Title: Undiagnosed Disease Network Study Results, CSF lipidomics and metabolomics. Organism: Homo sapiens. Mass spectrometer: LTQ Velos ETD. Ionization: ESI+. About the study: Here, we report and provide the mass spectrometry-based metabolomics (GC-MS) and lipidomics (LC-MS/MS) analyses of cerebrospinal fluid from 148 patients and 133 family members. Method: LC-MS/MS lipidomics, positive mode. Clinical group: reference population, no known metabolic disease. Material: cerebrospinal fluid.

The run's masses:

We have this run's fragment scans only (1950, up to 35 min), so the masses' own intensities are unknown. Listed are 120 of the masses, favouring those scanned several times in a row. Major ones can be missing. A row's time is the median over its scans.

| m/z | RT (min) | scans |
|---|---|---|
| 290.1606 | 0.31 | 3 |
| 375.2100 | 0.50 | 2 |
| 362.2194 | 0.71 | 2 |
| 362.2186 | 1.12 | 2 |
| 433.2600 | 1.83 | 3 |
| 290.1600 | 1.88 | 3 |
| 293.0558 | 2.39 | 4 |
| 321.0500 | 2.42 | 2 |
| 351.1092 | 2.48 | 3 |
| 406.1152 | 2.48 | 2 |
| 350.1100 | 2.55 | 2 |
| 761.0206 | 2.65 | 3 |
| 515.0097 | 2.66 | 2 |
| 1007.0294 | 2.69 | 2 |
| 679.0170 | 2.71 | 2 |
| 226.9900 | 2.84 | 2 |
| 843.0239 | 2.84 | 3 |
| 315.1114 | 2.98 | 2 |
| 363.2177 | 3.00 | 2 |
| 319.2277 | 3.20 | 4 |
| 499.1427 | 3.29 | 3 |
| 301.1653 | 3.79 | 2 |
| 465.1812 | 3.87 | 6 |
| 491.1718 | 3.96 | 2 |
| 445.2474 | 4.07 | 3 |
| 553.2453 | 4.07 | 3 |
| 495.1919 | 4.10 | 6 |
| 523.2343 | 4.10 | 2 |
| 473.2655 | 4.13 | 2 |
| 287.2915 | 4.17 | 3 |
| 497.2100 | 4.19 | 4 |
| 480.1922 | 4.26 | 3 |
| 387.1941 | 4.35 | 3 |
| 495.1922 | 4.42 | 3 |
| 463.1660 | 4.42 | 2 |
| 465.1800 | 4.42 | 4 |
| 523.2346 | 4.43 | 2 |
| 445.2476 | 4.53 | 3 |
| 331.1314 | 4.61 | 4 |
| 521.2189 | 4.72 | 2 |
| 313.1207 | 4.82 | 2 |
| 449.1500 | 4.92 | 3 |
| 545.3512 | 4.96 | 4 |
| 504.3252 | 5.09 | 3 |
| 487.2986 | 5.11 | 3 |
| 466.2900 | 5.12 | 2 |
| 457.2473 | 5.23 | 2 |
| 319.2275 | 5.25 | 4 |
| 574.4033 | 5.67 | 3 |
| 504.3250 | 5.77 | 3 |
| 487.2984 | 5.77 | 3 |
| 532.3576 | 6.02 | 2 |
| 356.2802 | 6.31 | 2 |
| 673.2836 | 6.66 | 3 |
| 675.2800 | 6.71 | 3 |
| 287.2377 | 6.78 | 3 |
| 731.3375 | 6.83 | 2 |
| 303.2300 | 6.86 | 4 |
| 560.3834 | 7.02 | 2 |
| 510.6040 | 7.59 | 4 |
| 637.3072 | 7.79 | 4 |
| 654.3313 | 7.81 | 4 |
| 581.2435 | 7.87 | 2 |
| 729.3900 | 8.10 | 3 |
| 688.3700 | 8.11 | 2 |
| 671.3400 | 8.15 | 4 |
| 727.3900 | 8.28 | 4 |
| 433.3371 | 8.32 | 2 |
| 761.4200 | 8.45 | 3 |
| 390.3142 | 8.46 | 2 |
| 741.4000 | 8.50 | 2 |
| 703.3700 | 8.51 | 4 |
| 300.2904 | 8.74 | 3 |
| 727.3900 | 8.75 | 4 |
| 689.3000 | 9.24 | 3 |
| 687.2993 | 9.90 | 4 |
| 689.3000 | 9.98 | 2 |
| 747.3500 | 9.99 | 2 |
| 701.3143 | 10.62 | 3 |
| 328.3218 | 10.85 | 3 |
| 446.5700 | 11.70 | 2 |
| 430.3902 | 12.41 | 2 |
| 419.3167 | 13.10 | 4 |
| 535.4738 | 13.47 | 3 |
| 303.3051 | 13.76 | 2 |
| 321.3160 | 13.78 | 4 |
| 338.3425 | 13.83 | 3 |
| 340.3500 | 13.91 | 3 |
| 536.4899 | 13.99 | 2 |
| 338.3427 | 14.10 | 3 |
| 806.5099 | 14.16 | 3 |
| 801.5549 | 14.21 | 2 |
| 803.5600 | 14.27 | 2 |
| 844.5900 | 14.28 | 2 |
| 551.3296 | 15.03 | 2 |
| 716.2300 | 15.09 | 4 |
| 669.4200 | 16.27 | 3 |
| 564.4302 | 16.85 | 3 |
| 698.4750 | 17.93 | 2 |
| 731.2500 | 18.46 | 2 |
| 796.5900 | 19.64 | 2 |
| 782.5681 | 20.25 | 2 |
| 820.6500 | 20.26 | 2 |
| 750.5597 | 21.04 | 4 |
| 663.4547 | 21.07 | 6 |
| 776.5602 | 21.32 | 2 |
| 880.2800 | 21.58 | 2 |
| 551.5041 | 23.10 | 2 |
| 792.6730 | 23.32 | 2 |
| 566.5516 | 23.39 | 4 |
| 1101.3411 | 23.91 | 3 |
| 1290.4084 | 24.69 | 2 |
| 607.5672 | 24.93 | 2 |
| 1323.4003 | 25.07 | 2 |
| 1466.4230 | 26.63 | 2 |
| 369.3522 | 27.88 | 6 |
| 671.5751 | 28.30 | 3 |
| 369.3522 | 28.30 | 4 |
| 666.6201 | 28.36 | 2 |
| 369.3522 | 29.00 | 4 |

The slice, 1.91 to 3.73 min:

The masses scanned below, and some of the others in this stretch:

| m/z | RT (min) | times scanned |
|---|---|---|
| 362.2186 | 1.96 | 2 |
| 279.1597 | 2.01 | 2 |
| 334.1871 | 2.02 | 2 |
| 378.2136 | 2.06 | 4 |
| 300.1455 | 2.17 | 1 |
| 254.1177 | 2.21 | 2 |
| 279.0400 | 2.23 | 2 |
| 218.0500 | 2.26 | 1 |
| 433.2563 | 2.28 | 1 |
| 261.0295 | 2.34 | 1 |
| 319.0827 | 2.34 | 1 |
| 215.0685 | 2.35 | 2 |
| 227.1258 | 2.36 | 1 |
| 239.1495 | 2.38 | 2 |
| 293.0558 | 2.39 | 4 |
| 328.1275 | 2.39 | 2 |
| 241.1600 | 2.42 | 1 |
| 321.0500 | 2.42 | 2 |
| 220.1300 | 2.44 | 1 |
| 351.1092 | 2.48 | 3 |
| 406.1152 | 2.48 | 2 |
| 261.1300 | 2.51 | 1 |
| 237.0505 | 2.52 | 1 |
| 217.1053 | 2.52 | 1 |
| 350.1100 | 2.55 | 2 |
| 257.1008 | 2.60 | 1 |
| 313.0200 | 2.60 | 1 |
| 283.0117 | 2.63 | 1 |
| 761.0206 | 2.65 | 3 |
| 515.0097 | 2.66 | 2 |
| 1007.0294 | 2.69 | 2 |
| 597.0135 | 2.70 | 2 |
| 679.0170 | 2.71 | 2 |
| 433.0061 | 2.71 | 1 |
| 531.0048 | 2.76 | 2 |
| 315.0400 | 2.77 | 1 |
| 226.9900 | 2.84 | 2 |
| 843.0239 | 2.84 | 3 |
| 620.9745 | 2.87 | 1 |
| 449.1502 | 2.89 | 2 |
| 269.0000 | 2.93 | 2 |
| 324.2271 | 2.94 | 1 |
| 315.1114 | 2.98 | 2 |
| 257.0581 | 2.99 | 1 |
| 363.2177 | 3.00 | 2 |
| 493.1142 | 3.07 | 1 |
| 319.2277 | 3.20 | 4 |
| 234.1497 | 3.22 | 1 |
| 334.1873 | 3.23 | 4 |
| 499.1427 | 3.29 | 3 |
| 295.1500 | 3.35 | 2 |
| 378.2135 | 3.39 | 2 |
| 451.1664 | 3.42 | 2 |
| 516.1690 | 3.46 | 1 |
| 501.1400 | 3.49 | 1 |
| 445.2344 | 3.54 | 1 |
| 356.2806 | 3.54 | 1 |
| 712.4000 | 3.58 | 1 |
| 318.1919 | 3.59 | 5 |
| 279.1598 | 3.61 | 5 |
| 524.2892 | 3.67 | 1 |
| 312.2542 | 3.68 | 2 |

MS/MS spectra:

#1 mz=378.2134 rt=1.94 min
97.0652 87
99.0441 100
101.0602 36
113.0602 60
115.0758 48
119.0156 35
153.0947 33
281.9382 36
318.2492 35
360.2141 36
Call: Best ion formula, uncertain: C17H32NO8+. A better scan would help confirm this.

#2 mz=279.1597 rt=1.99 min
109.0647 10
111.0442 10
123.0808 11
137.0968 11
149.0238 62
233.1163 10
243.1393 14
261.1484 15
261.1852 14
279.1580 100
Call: Likely formula C16H22O4 ([M+H]+, ion C16H23O4+).
Annotated peaks: 109.0647 C7H9O+; 111.0442 C6H7O2+; 123.0808 C8H11O+; 137.0968 C9H13O+; 149.0238 C8H5O3+; 233.1163 C14H17O3+ (C2H6O lost); 243.1393 C16H19O2+ (2 H2O lost); 261.1484 C16H21O3+ (H2O lost); 279.1580 precursor

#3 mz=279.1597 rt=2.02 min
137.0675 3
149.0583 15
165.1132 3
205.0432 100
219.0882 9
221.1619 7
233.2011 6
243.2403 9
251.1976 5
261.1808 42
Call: The ion is C16H23O4+. A better scan would help confirm this. Some main peaks are unassigned, so the spectrum may be mixed.

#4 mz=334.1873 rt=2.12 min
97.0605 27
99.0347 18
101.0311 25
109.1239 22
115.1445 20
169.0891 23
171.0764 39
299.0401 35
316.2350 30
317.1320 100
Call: The ion is C15H28NO7+. A better scan would help confirm this. Some main peaks are unassigned, so the spectrum may be mixed.

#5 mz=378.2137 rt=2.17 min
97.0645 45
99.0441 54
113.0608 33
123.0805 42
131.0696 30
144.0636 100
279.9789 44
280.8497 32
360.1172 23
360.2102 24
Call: Best ion formula, uncertain: C17H32NO8+. A better scan would help confirm this.

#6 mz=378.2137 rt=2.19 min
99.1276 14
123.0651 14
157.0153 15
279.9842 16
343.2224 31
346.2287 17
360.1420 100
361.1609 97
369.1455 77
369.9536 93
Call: Best ion formula, uncertain: C17H32NO8+. A better scan would help confirm this. Some main peaks are unassigned, so the spectrum may be mixed.

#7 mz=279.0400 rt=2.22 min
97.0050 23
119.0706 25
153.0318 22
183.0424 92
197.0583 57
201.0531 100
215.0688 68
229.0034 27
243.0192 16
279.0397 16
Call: Candidate ion formulas, none certain: C12H13ClNaO4+ 0.13. Neutral losses: 2 H2O to 243.0192. By mass alone: 119.0706 C5H11O3+.

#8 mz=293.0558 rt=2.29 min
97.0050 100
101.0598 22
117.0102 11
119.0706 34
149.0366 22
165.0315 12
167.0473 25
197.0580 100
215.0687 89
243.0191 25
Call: Candidate ion formulas, none certain: C7H19O8P2+ 0.14. By mass alone: 119.0706 C5H11O3+.

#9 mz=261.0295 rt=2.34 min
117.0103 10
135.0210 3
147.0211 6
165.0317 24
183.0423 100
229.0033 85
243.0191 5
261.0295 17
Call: Reads as metal adduct ion.

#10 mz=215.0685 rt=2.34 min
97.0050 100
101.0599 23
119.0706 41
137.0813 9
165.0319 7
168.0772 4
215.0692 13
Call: Best ion formula, uncertain: C6H16O6P+. Class: Organic phosphonic acids and derivatives.
Annotated peaks: 97.0050 CH6O3P+; 101.0599 C5H9O2+; 119.0706 C5H11O3+ (CH5O3P lost); 165.0319 C5H10O4P+; 215.0692 precursor

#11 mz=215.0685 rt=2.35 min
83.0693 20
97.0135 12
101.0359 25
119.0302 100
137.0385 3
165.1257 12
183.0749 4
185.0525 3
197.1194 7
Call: Best ion formula, uncertain: C11H12NaO3+. A better scan would help confirm this. Some main peaks are unassigned, so the spectrum may be mixed.

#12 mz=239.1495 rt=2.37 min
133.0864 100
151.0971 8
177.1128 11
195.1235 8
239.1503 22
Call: [M+H]+ of C10H22O6: pentaethylene glycol, OCCOCCOCCOCCOCCO. Class: Organooxygen compounds.
Structure candidates for C10H22O6 [M+H]+, most likely first: pentaethylene glycol, OCCOCCOCCOCCOCCO, p=0.93; not listed, p=0.07
Annotated peaks: 133.0864 C6H13O3+ (*CCOCCOCCO); 151.0971 C6H15O4+ (*OCCOCCOCCO); 177.1128 C8H17O4+ (*CCOCCOCCOCCO); 195.1235 C8H19O5+ (C2H4O lost); 239.1503 precursor

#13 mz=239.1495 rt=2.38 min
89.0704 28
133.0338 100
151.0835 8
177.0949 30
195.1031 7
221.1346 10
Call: The ion is C10H23O6+. A better scan would help confirm this. Some main peaks are unassigned, so the spectrum may be mixed.

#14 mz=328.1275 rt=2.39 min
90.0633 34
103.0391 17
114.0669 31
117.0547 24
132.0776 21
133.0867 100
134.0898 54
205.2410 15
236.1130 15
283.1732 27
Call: By mass alone: 117.0547 C5H9O3+, 103.0391 C4H7O3+.

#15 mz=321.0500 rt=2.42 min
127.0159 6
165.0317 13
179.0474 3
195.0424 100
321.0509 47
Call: Candidate ion formulas, none certain: C8H19O9P2+ 0.43; C10H14N2O8P+ 0.12.

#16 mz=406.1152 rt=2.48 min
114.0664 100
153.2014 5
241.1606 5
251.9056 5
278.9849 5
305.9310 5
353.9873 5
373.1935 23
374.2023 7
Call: Candidate ion formulas, none certain: C20H24NO4S2+ 0.11.

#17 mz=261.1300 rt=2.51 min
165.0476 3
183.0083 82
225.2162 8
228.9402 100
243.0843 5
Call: Best ion formula, uncertain: C10H22NaO6+. Another ion of the same compound would help confirm this. Some main peaks are unassigned, so the spectrum may be mixed.

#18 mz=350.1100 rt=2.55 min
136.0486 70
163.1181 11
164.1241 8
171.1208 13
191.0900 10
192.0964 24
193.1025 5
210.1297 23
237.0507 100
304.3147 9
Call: Unknown.

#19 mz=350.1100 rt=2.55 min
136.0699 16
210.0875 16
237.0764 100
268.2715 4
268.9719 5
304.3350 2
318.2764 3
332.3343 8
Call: Unassigned.

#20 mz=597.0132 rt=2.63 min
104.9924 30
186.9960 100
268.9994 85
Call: Probably not a sample metabolite as such: salt cluster ion, C14H21O14Na8+.

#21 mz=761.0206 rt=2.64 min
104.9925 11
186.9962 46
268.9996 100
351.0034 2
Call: Probably not a sample metabolite as such: salt cluster ion, C18H27O18Na10+.

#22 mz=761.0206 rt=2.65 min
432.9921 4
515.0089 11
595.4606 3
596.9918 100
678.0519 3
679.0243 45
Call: Probably not a sample metabolite as such: salt cluster ion, C18H27O18Na10+. A better scan would help confirm this.

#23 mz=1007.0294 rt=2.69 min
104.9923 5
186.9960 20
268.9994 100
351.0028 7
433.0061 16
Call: Probably not a sample metabolite as such: salt cluster ion, C24H36O24Na13+.

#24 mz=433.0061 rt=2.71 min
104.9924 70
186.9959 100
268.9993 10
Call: Probably not a sample metabolite as such: salt cluster ion, C10H15O10Na6+.

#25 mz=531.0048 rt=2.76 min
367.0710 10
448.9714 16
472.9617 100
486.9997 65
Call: Reads as inorganic or metal-containing ion. A better scan would help confirm this.

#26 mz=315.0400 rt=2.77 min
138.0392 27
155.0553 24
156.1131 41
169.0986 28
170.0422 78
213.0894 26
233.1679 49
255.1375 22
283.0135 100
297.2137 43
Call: Best ion formula, uncertain: C7H18NaO8P2+. A better scan would help confirm this.

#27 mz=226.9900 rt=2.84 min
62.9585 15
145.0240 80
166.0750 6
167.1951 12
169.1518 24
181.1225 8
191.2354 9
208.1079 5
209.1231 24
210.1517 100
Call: Reads as inorganic or metal-containing ion. A better scan would help confirm this.

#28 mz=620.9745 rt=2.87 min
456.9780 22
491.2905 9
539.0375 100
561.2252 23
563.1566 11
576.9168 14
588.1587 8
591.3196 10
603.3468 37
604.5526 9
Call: Reads as inorganic or metal-containing ion. A better scan would help confirm this.

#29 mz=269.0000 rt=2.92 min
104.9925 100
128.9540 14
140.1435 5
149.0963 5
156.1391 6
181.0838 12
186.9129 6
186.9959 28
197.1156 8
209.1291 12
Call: Probably not a sample metabolite as such: salt cluster ion, C6H9O6Na4+. A better scan would help confirm this.

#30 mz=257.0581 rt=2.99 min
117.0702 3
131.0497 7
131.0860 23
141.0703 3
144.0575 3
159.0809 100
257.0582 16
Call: Candidate ion formulas, none certain: C11H14O5P+ 0.57; C12H14ClO4+ 0.32; C13H14KO3+ 0.09. Top candidate: [M+H]+ of C11H13O5P. Assuming C11H14O5P+: fragment formulas: 159.0809 C11H11O+, 131.0860 C10H11+, 131.0497 C9H7O+. Neutral losses: H3PO4 to 159.0809.

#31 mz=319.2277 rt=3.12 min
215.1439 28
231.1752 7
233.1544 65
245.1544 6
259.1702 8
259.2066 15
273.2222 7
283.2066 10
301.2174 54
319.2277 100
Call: The ion is C20H31O3+.
Annotated peaks: 215.1439 C15H19O+; 231.1752 C16H23O+ (C4H8O2 lost); 233.1544 C15H21O2+ (C5H10O lost); 245.1544 C16H21O2+ (C4H10O lost); 259.1702 C17H23O2+ (C3H8O lost); 259.2066 C18H27O+ (C2H4O2 lost); 273.2222 C19H29O+ (CH2O2 lost); 283.2066 C20H27O+ (2 H2O lost); 301.2174 C20H29O2+ (H2O lost); 319.2277 precursor

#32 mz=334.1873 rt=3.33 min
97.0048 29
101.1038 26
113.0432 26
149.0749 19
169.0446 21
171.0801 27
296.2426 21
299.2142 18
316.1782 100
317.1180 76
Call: The ion is C15H28NO7+. A better scan would help confirm this.

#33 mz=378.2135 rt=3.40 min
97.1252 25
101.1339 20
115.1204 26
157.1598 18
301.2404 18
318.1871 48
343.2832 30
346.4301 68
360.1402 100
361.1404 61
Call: By mass alone: 157.1598 C10H21O+, 101.1339 C7H17+.

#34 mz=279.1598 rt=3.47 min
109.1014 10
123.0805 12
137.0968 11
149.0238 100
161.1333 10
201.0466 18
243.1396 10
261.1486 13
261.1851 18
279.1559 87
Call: Likely formula C16H22O4 ([M+H]+, ion C16H23O4+).
Structure candidates for C16H22O4 [M+H]+, most likely first: Octyl hydrogen phthalate, CCCCCCCCOC(=O)c1ccccc1C(=O)O, p=0.17; Dibutyl phthalate, CCCCOC(=O)c1ccccc1C(=O)OCCCC, p=0.07; MEHP, CCCCC(CC)COC(=O)c1ccccc1C(=O)O, p=0.05; Diisobutyl phthalate, CC(C)COC(=O)c1ccccc1C(=O)OCC(C)C, p=0.03; not listed, p=0.68
Annotated peaks: 109.1014 C8H13+; 123.0805 C8H11O+; 137.0968 C9H13O+; 149.0238 C8H5O3+; 161.1333 C12H17+; 243.1396 C16H19O2+ (2 H2O lost); 261.1486 C16H21O3+ (H2O lost)

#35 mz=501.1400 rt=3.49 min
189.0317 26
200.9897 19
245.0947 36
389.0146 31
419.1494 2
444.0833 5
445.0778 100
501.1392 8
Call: Candidate ion formulas, none certain: C22H27N2NaO8P+ 0.12. Neutral losses: C4H8 to 445.0778.

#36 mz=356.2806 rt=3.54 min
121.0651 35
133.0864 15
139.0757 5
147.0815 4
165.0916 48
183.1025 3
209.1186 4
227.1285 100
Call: [M+NH4]+ of C20H34O4; a weak lead is CC(C)(C)CC(C)(C)c1ccc(OCCOCCOCCO)cc1 or something close to it. Class: Benzene and substituted derivatives.
Structure candidates for C20H34O4 [M+NH4]+, most likely first: CC(C)(C)CC(C)(C)c1ccc(OCCOCCOCCO)cc1, p=0.38; CCCCCC(C)(C)c1ccc(OCCOCCOCCO)cc1, p=0.06; not listed, p=0.56
Annotated peaks: 121.0651 C8H9O+; 139.0757 C8H11O2+; 165.0916 C10H13O2+; 227.1285 C12H19O4+

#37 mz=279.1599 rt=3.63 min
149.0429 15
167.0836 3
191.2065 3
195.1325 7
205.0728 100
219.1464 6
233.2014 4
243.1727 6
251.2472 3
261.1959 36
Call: The ion is C16H23O4+. A better scan would help confirm this. Some main peaks are unassigned, so the spectrum may be mixed.

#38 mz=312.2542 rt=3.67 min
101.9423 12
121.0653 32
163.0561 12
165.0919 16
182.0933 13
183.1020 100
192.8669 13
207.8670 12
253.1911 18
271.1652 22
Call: Best ion formula, uncertain: C18H34NO3+. A better scan would help confirm this.
Annotated peaks: 121.0653 C8H9O+; 165.0919 C10H13O2+; 183.1020 C10H15O3+

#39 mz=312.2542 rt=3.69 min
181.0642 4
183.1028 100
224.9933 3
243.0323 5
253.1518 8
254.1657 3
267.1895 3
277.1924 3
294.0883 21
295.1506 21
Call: Best ion formula, uncertain: C18H34NO3+.
Annotated peaks: 183.1028 C10H15O3+

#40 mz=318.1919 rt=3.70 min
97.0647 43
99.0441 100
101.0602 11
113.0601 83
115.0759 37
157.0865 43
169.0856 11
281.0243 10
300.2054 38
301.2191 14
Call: Likely formula C15H24O6 ([M+NH4]+, ion C15H28NO6+).
Annotated peaks: 97.0647 C6H9O+; 99.0441 C5H7O2+; 101.0602 C5H9O2+; 113.0601 C6H9O2+; 115.0759 C6H11O2+; 157.0865 C8H13O3+; 169.0856 C9H13O3+

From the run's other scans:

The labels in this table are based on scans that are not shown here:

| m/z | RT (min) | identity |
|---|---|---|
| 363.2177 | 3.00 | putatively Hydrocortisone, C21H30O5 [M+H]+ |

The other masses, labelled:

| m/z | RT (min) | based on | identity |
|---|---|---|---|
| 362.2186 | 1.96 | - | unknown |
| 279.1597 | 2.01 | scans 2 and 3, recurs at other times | probably C16H22O4 [M+H]+ (perhaps background, or a peak's tail) |
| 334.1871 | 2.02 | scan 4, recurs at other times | probably C15H28NO7+ (the spectrum may be mixed) (perhaps background, or a peak's tail) |
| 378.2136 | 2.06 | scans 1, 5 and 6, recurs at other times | tentatively C17H32NO8+ (perhaps background, or a peak's tail) |
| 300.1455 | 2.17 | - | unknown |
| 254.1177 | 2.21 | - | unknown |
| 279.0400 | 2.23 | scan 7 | unknown |
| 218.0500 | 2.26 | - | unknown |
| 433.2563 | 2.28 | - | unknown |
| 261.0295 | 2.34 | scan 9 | probably a metal adduct ion |
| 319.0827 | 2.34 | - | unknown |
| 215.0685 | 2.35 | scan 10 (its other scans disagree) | tentatively C6H16O6P+ |
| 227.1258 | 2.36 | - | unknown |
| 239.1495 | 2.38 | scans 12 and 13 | pentaethylene glycol, C10H22O6 [M+H]+, usually a lab contaminant |
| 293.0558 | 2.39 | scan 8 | unknown |
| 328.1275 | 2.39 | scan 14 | unknown |
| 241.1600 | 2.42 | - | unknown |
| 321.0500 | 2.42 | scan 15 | unknown |
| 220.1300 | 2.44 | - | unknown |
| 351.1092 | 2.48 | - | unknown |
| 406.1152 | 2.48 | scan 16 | unknown |
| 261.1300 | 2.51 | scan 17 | tentatively C10H22NaO6+ (the spectrum may be mixed) |
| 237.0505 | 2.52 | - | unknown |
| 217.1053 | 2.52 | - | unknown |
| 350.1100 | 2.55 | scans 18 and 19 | unknown |
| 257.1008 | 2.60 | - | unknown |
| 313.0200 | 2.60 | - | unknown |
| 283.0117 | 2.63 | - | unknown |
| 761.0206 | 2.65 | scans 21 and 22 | probably a salt cluster ion |
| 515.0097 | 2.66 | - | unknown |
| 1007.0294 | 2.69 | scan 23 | probably a salt cluster ion |
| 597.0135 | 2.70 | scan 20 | probably a salt cluster ion |
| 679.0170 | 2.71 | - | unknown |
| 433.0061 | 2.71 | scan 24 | probably a salt cluster ion |
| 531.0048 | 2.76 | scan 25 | probably an inorganic or metal-containing ion |
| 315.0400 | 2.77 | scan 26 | tentatively C7H18NaO8P2+ |
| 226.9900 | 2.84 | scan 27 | probably an inorganic or metal-containing ion |
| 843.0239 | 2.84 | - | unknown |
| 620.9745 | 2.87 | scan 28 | probably an inorganic or metal-containing ion |
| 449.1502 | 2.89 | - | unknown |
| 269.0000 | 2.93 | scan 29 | probably a salt cluster ion |
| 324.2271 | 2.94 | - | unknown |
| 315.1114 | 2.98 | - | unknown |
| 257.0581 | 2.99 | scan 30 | unknown |
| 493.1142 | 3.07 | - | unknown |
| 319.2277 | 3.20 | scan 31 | C20H31O3+ |
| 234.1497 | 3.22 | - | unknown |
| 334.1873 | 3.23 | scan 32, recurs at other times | probably C15H28NO7+ (perhaps background, or a peak's tail) |
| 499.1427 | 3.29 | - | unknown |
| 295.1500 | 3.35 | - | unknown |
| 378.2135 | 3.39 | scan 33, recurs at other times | unknown (perhaps background, or a peak's tail) |
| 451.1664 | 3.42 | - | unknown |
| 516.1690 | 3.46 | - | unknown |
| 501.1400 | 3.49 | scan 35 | unknown |
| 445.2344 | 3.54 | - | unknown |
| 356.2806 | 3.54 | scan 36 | tentatively CC(C)(C)CC(C)(C)c1ccc(OCCOCCOCCO)cc1 or an isomer, C20H34O4 [M+NH4]+, usually a lab contaminant |
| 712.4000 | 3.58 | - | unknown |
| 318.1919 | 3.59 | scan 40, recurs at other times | probably C15H24O6 [M+NH4]+ (perhaps background, or a peak's tail) |
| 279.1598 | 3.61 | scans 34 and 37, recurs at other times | probably C16H22O4 [M+H]+ (perhaps background, or a peak's tail) |
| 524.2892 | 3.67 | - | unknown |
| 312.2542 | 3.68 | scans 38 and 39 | tentatively C18H34NO3+ |